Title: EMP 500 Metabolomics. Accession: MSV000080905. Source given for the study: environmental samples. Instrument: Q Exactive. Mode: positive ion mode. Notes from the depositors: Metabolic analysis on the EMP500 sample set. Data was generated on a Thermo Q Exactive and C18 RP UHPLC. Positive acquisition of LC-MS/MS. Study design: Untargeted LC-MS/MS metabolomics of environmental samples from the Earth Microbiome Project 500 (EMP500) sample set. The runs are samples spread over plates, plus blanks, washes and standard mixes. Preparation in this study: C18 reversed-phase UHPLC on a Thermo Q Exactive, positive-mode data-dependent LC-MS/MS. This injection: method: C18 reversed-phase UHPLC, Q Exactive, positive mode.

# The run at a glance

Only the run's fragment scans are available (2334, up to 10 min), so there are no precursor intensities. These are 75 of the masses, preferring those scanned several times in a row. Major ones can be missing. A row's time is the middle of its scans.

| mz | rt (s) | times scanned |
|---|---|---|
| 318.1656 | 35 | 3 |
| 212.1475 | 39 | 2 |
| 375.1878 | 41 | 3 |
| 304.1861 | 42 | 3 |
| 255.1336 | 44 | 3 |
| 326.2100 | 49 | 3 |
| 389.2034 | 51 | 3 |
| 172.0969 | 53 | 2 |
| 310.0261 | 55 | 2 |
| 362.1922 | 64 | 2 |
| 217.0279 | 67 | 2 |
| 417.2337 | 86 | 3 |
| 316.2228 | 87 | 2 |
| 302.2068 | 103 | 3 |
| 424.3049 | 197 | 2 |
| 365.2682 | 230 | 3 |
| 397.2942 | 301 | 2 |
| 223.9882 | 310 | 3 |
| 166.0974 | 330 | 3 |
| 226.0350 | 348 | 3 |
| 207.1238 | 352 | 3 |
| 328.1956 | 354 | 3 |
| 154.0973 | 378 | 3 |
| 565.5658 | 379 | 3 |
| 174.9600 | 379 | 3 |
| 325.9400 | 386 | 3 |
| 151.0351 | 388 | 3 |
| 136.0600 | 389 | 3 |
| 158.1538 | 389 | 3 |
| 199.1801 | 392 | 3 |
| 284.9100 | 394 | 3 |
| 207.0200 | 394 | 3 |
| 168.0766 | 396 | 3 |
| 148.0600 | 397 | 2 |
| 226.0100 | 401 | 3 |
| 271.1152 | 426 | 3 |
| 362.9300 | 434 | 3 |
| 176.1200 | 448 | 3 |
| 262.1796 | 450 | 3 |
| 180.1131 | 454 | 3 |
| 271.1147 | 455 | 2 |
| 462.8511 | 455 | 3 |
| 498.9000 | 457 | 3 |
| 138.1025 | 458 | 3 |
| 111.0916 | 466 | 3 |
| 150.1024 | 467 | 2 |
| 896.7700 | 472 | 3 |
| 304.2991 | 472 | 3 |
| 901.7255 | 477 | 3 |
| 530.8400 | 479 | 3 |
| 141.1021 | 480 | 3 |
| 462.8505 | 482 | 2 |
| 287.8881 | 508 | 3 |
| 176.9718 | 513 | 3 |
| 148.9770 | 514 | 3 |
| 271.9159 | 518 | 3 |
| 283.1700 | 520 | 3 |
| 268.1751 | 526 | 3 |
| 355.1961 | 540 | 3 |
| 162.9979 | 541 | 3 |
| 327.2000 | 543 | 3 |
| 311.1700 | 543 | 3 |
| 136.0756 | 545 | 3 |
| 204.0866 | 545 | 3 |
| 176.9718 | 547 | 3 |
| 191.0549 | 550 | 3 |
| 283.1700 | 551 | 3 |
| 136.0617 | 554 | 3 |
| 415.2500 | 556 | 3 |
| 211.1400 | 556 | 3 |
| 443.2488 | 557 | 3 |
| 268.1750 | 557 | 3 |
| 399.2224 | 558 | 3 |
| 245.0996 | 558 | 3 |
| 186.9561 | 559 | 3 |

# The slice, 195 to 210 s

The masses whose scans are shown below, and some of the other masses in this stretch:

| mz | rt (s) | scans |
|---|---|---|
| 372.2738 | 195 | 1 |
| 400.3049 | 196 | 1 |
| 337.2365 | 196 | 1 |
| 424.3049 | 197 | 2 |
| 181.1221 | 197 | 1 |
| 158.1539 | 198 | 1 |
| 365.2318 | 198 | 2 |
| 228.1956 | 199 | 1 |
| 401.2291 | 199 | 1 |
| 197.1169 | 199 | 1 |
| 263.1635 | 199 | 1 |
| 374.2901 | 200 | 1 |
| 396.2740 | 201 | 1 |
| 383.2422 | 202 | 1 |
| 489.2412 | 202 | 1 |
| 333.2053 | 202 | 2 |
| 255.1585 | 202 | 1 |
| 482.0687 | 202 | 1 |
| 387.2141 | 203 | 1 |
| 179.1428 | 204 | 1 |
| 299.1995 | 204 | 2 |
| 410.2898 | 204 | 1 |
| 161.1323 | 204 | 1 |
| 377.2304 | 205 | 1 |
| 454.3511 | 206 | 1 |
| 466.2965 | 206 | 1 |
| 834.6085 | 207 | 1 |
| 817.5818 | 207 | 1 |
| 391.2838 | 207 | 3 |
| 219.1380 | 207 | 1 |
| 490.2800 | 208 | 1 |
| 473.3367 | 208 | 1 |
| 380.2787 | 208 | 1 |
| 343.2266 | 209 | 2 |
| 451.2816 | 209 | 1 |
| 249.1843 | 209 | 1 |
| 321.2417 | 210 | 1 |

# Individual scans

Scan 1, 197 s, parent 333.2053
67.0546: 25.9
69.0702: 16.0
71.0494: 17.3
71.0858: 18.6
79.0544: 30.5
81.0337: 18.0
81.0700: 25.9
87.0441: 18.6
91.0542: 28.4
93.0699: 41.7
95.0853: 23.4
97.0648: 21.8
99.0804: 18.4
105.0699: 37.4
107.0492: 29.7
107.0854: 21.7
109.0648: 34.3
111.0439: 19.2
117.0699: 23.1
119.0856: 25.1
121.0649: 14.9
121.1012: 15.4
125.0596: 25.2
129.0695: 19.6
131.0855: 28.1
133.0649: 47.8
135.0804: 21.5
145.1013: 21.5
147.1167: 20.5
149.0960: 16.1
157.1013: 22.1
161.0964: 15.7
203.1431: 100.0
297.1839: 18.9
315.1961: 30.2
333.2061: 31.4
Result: Ion formula C20H29O4+; adduct and structure open. Confidence 1.00.
Fragment ions:
  333.2061: precursor
  315.1961: C20H27O3+ loss of H2O
  297.1839: C20H25O2+ loss of 2 H2O
  203.1431: C14H19O+
  161.0964: C11H13O+
  157.1013: C12H13+
  149.0960: C10H13O+
  147.1167: C11H15+
  145.1013: C11H13+
  135.0804: C9H11O+
  133.0649: C9H9O+
  131.0855: C10H11+
  129.0695: C10H9+
  125.0596: C7H9O2+
  121.1012: C9H13+
  121.0649: C8H9O+
  119.0856: C9H11+
  117.0699: C9H9+
  111.0439: C6H7O2+
  109.0648: C7H9O+
  107.0854: C8H11+
  107.0492: C7H7O+
  105.0699: C8H9+
  99.0804: C6H11O+
  97.0648: C6H9O+
  95.0853: C7H11+
  93.0699: C7H9+
  91.0542: C7H7+
  87.0441: C4H7O2+
  81.0700: C6H9+
  81.0337: C5H5O+
  79.0544: C6H7+
  71.0858: C5H11+
  71.0494: C4H7O+
  69.0702: C5H9+
  67.0546: C5H7+

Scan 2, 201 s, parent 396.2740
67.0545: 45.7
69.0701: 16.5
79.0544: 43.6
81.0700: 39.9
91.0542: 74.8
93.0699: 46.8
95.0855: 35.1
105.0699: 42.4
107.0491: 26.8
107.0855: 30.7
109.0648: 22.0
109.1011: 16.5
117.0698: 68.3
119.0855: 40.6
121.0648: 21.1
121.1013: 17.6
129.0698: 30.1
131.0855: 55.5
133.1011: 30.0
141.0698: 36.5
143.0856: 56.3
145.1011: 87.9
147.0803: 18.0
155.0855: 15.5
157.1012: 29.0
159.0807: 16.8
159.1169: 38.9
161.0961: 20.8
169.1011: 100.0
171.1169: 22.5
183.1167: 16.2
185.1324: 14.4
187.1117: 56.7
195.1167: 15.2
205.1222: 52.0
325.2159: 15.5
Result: Ion formula C20H39NNaO5+; adduct and structure open. Another ion of the same compound would help confirm this. Confidence 0.91.
Fragment ions:
  205.1222: C13H17O2+
  195.1167: C15H15+
  187.1117: C13H15O+
  185.1324: C14H17+
  183.1167: C14H15+
  171.1169: C13H15+
  169.1011: C13H13+
  161.0961: C11H13O+
  159.1169: C12H15+
  159.0807: C11H11O+
  157.1012: C12H13+
  155.0855: C12H11+
  147.0803: C10H11O+
  145.1011: C11H13+
  143.0856: C11H11+
  141.0698: C11H9+
  133.1011: C10H13+
  131.0855: C10H11+
  129.0698: C10H9+
  121.1013: C9H13+
  121.0648: C8H9O+
  119.0855: C9H11+
  117.0698: C9H9+
  109.1011: C8H13+
  109.0648: C7H9O+
  107.0855: C8H11+
  107.0491: C7H7O+
  105.0699: C8H9+
  95.0855: C7H11+
  93.0699: C7H9+
  91.0542: C7H7+
  81.0700: C6H9+
  79.0544: C6H7+
  69.0701: C5H9+
  67.0545: C5H7+

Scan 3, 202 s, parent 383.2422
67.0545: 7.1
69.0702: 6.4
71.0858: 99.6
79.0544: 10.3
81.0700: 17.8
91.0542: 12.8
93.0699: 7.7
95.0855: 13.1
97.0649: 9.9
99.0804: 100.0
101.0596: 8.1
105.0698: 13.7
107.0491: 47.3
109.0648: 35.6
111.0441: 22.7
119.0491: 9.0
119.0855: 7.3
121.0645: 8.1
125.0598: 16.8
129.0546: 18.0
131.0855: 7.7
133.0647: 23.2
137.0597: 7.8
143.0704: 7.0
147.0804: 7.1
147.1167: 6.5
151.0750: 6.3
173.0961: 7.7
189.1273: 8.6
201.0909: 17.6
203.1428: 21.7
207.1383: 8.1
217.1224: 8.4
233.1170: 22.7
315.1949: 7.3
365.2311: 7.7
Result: Ion formula C21H35O6+; adduct and structure open. Confidence 1.00.
Fragment ions:
  365.2311: C21H33O5+ loss of H2O
  315.1949: C20H27O3+
  207.1383: C13H19O2+
  203.1428: C14H19O+
  201.0909: C13H13O2+
  189.1273: C13H17O+
  173.0961: C12H13O+
  151.0750: C9H11O2+
  147.1167: C11H15+
  147.0804: C10H11O+
  143.0704: C7H11O3+
  137.0597: C8H9O2+
  133.0647: C9H9O+
  131.0855: C10H11+
  129.0546: C6H9O3+
  125.0598: C7H9O2+
  121.0645: C8H9O+
  119.0855: C9H11+
  119.0491: C8H7O+
  111.0441: C6H7O2+
  109.0648: C7H9O+
  107.0491: C7H7O+
  105.0698: C8H9+
  101.0596: C5H9O2+
  99.0804: C6H11O+
  97.0649: C6H9O+
  95.0855: C7H11+
  93.0699: C7H9+
  91.0542: C7H7+
  81.0700: C6H9+
  79.0544: C6H7+
  71.0858: C5H11+
  69.0702: C5H9+
  67.0545: C5H7+

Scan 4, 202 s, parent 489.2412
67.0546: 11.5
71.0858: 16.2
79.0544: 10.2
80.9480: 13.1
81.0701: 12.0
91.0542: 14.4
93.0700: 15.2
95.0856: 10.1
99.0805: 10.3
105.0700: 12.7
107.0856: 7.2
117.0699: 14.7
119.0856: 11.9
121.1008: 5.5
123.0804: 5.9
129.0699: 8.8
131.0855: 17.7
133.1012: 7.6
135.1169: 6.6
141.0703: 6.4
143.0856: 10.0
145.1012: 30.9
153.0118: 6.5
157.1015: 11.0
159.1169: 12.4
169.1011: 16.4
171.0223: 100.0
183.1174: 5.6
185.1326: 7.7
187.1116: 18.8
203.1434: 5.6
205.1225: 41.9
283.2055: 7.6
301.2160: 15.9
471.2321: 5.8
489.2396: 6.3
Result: Fragments with one fitting formula: 169.1011 C13H13+, 159.1169 C12H15+, 157.1015 C12H13+, 145.1012 C11H13+, 143.0856 C11H11+, 141.0703 C11H9+, 135.1169 C10H15+, 133.1012 C10H13+, 131.0855 C10H11+, 129.0699 C10H9+, 121.1008 C9H13+, 119.0856 C9H11+, 117.0699 C9H9+, 107.0856 C8H11+, 105.0700 C8H9+, 99.0805 C6H11O+, 95.0856 C7H11+, 93.0700 C7H9+, 91.0542 C7H7+, 81.0701 C6H9+, 79.0544 C6H7+, 71.0858 C5H11+, 67.0546 C5H7+. Ranked ion formulas (unconfirmed): C34H33O3+ 0.44; C26H37N2O5S+ 0.29; C27H38O6P+ 0.16. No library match.

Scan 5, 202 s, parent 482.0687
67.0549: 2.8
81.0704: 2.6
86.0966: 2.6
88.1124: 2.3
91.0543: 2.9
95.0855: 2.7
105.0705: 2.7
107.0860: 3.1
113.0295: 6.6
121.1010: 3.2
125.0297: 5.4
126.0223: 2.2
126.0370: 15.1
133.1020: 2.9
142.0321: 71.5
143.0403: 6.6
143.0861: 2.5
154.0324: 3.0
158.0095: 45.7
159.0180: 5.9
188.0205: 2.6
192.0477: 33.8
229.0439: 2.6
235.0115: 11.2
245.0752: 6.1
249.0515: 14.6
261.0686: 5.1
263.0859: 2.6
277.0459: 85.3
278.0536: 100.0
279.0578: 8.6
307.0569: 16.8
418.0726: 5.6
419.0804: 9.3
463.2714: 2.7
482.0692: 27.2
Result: Ranked ion formulas (unconfirmed): C19H20N3O8S2+ 0.08. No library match.

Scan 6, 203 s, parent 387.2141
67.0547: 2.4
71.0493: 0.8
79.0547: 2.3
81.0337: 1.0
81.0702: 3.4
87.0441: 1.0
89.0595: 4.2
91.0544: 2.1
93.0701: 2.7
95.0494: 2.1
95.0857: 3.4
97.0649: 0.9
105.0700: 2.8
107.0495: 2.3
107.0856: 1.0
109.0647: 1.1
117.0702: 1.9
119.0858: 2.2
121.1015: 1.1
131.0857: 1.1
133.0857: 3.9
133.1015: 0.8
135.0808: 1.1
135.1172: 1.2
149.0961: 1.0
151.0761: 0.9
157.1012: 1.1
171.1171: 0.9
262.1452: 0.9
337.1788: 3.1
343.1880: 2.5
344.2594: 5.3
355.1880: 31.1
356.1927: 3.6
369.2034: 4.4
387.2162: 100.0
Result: C21H32NaO5+; most likely C21H32O5 as [M+Na]+. No structure assigned. Confidence 0.98.
Fragment ions:
  387.2162: precursor
  369.2034: C21H30NaO4+ loss of H2O
  355.1880: C20H28NaO4+ loss of CH4O
  343.1880: C19H28NaO4+ loss of C2H4O
  119.0858: C9H11+
  117.0702: C9H9+
  107.0495: C7H7O+
  105.0700: C8H9+
  95.0857: C7H11+
  95.0494: C6H7O+
  93.0701: C7H9+
  91.0544: C7H7+
  81.0702: C6H9+
  79.0547: C6H7+
  67.0547: C5H7+

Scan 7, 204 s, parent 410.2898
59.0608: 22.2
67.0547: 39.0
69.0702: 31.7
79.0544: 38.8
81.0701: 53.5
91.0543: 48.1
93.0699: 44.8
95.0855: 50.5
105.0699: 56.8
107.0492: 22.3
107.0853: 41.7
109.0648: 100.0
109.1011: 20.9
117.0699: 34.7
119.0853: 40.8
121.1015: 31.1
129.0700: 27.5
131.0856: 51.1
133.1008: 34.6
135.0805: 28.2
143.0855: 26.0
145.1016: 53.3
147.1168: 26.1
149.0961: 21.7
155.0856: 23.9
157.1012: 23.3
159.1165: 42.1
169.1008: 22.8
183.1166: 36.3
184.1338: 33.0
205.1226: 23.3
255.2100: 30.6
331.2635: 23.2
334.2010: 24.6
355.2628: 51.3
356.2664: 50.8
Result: Ion formula C23H40NO5+; adduct and structure open. Confidence 1.00.
Fragment ions:
  331.2635: C22H35O2+ loss of CH5NO3
  205.1226: C13H17O2+
  184.1338: C10H18NO2+
  183.1166: C14H15+
  169.1008: C13H13+
  159.1165: C12H15+
  157.1012: C12H13+
  155.0856: C12H11+
  149.0961: C10H13O+
  147.1168: C11H15+
  145.1016: C11H13+
  143.0855: C11H11+
  135.0805: C9H11O+
  133.1008: C10H13+
  131.0856: C10H11+
  129.0700: C10H9+
  121.1015: C9H13+
  119.0853: C9H11+
  117.0699: C9H9+
  109.1011: C8H13+
  109.0648: C7H9O+
  107.0853: C8H11+
  107.0492: C7H7O+
  105.0699: C8H9+
  95.0855: C7H11+
  93.0699: C7H9+
  91.0543: C7H7+
  81.0701: C6H9+
  79.0544: C6H7+
  69.0702: C5H9+
  67.0547: C5H7+

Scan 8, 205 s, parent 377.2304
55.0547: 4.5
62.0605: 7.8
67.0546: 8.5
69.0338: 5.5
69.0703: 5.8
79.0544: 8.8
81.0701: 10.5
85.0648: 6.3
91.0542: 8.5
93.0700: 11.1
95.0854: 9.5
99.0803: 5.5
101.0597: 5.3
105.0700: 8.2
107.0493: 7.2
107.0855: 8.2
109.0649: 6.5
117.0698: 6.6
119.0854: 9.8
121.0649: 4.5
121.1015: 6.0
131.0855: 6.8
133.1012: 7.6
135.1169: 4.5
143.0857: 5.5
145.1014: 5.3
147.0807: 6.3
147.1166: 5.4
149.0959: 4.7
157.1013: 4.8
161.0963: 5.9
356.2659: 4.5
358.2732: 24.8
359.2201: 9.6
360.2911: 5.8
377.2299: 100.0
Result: Best ion formula, uncertain: C22H33O5+. A better scan would help confirm this. Confidence 0.88.
Fragment ions:
  377.2299: precursor
  359.2201: C22H31O4+ loss of H2O
  161.0963: C11H13O+
  157.1013: C12H13+
  149.0959: C10H13O+
  147.1166: C11H15+
  147.0807: C10H11O+
  145.1014: C11H13+
  143.0857: C11H11+
  135.1169: C10H15+
  133.1012: C10H13+
  131.0855: C10H11+
  121.1015: C9H13+
  121.0649: C8H9O+
  119.0854: C9H11+
  117.0698: C9H9+
  109.0649: C7H9O+
  107.0855: C8H11+
  107.0493: C7H7O+
  105.0700: C8H9+
  101.0597: C5H9O2+
  99.0803: C6H11O+
  95.0854: C7H11+
  93.0700: C7H9+
  91.0542: C7H7+
  85.0648: C5H9O+
  81.0701: C6H9+
  79.0544: C6H7+
  69.0703: C5H9+
  69.0338: C4H5O+
  67.0546: C5H7+
  55.0547: C4H7+

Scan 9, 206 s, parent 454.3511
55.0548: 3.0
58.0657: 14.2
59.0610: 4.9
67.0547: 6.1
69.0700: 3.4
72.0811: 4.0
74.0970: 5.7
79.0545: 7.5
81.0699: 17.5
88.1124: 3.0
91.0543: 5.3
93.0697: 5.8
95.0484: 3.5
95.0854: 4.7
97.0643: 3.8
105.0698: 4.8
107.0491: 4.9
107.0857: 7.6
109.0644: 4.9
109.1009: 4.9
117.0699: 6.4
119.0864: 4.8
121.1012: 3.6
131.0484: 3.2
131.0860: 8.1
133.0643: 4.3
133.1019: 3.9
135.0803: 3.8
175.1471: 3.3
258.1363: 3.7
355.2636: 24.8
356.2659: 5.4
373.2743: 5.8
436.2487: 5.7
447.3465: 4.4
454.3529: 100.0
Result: Best ion formula, uncertain: C26H48NO5+. Confidence 0.87.
Fragment ions:
  454.3529: precursor
  373.2743: C24H37O3+
  355.2636: C24H35O2+
  135.0803: C9H11O+
  133.1019: C10H13+
  133.0643: C9H9O+
  131.0860: C10H11+
  131.0484: C9H7O+
  121.1012: C9H13+
  119.0864: C9H11+
  117.0699: C9H9+
  109.1009: C8H13+
  109.0644: C7H9O+
  107.0857: C8H11+
  107.0491: C7H7O+
  105.0698: C8H9+
  97.0643: C6H9O+
  95.0854: C7H11+
  95.0484: C6H7O+
  93.0697: C7H9+
  91.0543: C7H7+
  88.1124: C5H14N+
  81.0699: C6H9+
  79.0545: C6H7+
  74.0970: C4H12N+
  72.0811: C4H10N+
  69.0700: C5H9+
  67.0547: C5H7+
  58.0657: C3H8N+
  55.0548: C4H7+

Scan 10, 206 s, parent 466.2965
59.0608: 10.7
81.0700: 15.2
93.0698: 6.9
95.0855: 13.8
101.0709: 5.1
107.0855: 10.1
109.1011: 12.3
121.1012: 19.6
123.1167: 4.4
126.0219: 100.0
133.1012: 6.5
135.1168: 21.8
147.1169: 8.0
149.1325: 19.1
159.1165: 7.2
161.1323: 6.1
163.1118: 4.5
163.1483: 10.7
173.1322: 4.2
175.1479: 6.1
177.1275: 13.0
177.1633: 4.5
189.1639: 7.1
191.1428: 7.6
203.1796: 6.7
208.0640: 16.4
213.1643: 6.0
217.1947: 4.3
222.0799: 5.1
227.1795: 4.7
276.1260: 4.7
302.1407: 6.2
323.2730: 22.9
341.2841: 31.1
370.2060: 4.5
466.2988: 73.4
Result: Neutral formula C26H45NO5S ([M+H-H2O]+); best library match Taurolithocholic acid, SMILES CC(CCC(=O)NCCS(=O)(=O)O)C1CCC2C3CCC4CC(O)CCC4(C)C3CCC12C. Belongs to Steroids and steroid derivatives.
Fragment ions:
  466.2988: precursor
  370.2060: C19H32NO4S+ loss of C7H12
  341.2841: C24H37O+
  323.2730: C24H35+
  302.1407: C14H24NO4S+
  276.1260: C12H22NO4S+
  227.1795: C17H23+
  222.0799: C8H16NO4S+
  217.1947: C16H25+
  213.1643: C16H21+
  208.0640: C7H14NO4S+
  203.1796: C15H23+
  191.1428: C13H19O+
  189.1639: C14H21+
  177.1633: C13H21+
  177.1275: C12H17O+
  175.1479: C13H19+
  173.1322: C13H17+
  163.1483: C12H19+
  163.1118: C11H15O+
  161.1323: C12H17+
  159.1165: C12H15+
  149.1325: C11H17+
  147.1169: C11H15+
  135.1168: C10H15+
  133.1012: C10H13+
  126.0219: C2H8NO3S+
  123.1167: C9H15+
  121.1012: C9H13+
  109.1011: C8H13+
  107.0855: C8H11+
  95.0855: C7H11+
  93.0698: C7H9+
  81.0700: C6H9+

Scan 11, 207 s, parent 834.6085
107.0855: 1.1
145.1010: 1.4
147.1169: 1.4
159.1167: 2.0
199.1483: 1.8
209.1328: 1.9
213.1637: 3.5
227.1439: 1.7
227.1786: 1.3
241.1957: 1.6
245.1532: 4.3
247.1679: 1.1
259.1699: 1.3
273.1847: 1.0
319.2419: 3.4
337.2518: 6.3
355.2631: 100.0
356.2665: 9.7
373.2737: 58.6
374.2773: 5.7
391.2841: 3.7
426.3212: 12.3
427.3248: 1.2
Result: Ion formula C48H84NO10+; adduct and structure open. Confidence 0.95.
Fragment ions:
  426.3212: C24H44NO5+
  373.2737: C24H37O3+
  355.2631: C24H35O2+
  337.2518: C24H33O+
  245.1532: C16H21O2+

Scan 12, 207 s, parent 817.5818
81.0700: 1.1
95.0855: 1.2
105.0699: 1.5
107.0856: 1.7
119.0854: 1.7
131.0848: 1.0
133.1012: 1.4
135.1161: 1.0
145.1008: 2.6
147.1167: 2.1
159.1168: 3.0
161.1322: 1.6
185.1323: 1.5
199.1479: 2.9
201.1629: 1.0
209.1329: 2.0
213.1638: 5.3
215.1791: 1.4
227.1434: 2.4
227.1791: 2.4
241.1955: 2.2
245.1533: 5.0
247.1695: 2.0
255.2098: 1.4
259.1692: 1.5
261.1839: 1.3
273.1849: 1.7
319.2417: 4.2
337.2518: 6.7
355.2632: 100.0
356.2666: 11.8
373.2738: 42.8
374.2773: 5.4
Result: Ion formula C48H81O10+; adduct and structure open. Confidence 1.00. Class: Steroids and steroid derivatives.
Fragment ions:
  373.2738: C24H37O3+
  355.2632: C24H35O2+
  337.2518: C24H33O+
  319.2417: C24H31+
  245.1533: C16H21O2+
  213.1638: C16H21+

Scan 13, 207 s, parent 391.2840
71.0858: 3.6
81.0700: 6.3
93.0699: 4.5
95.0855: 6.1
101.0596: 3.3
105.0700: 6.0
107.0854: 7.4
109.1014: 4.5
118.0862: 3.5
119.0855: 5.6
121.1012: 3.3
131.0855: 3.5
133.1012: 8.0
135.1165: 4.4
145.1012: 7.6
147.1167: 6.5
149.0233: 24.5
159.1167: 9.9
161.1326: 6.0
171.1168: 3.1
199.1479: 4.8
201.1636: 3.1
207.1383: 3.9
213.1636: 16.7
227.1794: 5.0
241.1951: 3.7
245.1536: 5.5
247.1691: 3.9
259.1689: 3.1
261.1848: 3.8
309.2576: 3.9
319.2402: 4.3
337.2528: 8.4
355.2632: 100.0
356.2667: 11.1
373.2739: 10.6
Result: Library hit: cholic acid; C24H40O5; [M+H-H2O]+; CC(CCC(=O)O)C1CCC2C3C(O)CC4CC(O)CCC4(C)C3CC(O)C12C. Belongs to Lipids and lipid-like molecules / Steroids and steroid derivatives.
Fragment ions:
  373.2739: C24H37O3+ loss of H2O
  355.2632: C24H35O2+ loss of 2 H2O
  337.2528: C24H33O+ loss of 3 H2O
  319.2402: C24H31+
  309.2576: C23H33+
  259.1689: C17H23O2+
  245.1536: C16H21O2+
  241.1951: C18H25+
  227.1794: C17H23+
  213.1636: C16H21+
  199.1479: C15H19+
  171.1168: C13H15+
  161.1326: C12H17+
  159.1167: C12H15+
  149.0233: C8H5O3+
  147.1167: C11H15+
  145.1012: C11H13+
  135.1165: C10H15+
  133.1012: C10H13+
  131.0855: C10H11+
  121.1012: C9H13+
  119.0855: C9H11+
  109.1014: C8H13+
  107.0854: C8H11+
  105.0700: C8H9+
  101.0596: C5H9O2+
  95.0855: C7H11+
  93.0699: C7H9+
  81.0700: C6H9+
  71.0858: C5H11+

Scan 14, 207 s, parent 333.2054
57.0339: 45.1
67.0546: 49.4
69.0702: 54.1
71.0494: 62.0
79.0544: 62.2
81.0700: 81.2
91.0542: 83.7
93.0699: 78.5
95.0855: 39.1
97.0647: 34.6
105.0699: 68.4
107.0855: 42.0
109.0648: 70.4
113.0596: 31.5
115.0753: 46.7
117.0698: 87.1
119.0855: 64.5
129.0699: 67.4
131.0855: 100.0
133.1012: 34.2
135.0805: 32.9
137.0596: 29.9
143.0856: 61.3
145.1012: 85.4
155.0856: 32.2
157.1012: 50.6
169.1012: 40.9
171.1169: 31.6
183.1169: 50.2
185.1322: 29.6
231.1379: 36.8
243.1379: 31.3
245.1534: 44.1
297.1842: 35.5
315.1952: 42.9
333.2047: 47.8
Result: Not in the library, but it fragments like nandrolone (CC12CCC3C4=C(CCC3C1CCC2O)CC(=O)CC4) offset by +58.0055 = +C2H2O2. That gives C20H28O4 ([M+H]+). Treat the relationship as a lead only.
Fragment ions:
  333.2047: precursor
  315.1952: C20H27O3+ loss of H2O
  297.1842: C20H25O2+ loss of 2 H2O
  245.1534: C16H21O2+ loss of C4H8O2
  243.1379: C16H19O2+ loss of C4H10O2
  185.1322: C14H17+
  183.1169: C14H15+
  171.1169: C13H15+
  169.1012: C13H13+
  157.1012: C12H13+
  155.0856: C12H11+
  145.1012: C11H13+
  143.0856: C11H11+
  137.0596: C8H9O2+
  135.0805: C9H11O+
  133.1012: C10H13+
  131.0855: C10H11+
  129.0699: C10H9+
  119.0855: C9H11+
  117.0698: C9H9+
  113.0596: C6H9O2+
  109.0648: C7H9O+
  107.0855: C8H11+
  105.0699: C8H9+
  97.0647: C6H9O+
  95.0855: C7H11+
  93.0699: C7H9+
  91.0542: C7H7+
  81.0700: C6H9+
  79.0544: C6H7+
  67.0546: C5H7+

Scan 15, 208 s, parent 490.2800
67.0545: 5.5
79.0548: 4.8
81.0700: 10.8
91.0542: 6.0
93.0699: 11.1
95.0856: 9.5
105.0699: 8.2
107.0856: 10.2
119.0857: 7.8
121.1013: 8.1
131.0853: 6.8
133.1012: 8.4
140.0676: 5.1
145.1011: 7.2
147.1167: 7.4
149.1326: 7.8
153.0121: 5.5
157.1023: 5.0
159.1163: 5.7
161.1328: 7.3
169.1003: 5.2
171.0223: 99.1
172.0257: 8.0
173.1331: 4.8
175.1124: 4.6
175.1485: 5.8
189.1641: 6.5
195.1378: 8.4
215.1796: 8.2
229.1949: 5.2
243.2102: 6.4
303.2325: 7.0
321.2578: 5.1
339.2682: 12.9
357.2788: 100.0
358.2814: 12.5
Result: Best ion formula, uncertain: C24H44NO7S+. A better scan would help confirm this. Confidence 0.82.
Fragment ions:
  303.2325: C20H31O2+
  243.2102: C18H27+
  229.1949: C17H25+
  215.1796: C16H23+
  195.1378: C12H19O2+
  189.1641: C14H21+
  175.1485: C13H19+
  175.1124: C12H15O+
  173.1331: C13H17+
  169.1003: C13H13+
  161.1328: C12H17+
  159.1163: C12H15+
  149.1326: C11H17+
  147.1167: C11H15+
  145.1011: C11H13+
  133.1012: C10H13+
  131.0853: C10H11+
  121.1013: C9H13+
  119.0857: C9H11+
  107.0856: C8H11+
  105.0699: C8H9+
  95.0856: C7H11+
  93.0699: C7H9+
  91.0542: C7H7+
  81.0700: C6H9+
  79.0548: C6H7+
  67.0545: C5H7+

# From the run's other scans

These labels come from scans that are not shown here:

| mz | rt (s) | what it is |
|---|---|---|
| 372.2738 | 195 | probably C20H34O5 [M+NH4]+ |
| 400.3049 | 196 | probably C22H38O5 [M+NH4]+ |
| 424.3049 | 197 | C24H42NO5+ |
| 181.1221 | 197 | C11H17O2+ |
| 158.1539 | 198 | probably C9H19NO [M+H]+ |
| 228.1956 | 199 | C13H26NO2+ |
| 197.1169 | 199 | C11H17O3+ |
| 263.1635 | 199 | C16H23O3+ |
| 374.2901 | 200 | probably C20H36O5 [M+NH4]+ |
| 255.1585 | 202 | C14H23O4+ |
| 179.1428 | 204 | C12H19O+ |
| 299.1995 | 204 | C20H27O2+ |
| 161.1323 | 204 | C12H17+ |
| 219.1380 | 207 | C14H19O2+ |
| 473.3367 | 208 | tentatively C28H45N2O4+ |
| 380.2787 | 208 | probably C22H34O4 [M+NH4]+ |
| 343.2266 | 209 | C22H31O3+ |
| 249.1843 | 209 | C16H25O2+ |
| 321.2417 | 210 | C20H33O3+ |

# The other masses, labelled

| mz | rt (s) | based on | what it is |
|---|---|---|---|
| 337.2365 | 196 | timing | probably [M+H-H2O]+ of the molecule that gives 372.2738 (C20H34O5) |
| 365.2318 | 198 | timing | probably [M+H]+ of the molecule that gives 387.2141 (C21H32O5) |
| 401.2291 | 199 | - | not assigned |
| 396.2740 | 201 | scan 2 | probably C20H39NNaO5+ |
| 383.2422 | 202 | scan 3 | C21H35O6+ |
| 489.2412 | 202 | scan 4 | not assigned |
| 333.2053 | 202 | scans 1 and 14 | probably C20H28O4 [M+H]+ |
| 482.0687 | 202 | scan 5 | not assigned |
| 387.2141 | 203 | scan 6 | probably C21H32O5 [M+Na]+ |
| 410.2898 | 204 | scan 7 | C23H40NO5+ |
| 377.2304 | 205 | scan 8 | tentatively C22H33O5+ |
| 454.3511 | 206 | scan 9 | tentatively C26H48NO5+ |
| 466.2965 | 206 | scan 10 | putatively Taurolithocholic acid, C26H45NO5S [M+H-H2O]+ |
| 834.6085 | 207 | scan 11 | C48H84NO10+ |
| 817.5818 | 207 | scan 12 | C48H81O10+ |
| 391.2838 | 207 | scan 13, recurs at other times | putatively cholic acid, C24H40O5 [M+H-H2O]+ (perhaps background, or a peak's tail) |
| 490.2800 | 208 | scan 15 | tentatively C24H44NO7S+ |
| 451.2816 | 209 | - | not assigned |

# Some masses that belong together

- At 195 s, 2 masses probably come from one molecule, C20H34O5: 372.2738 [M+NH4]+ and 337.2365 [M+H-H2O]+.
- At 203 s, 2 masses probably come from one molecule, C21H32O5: 387.2141 [M+Na]+ and 365.2318 [M+H]+.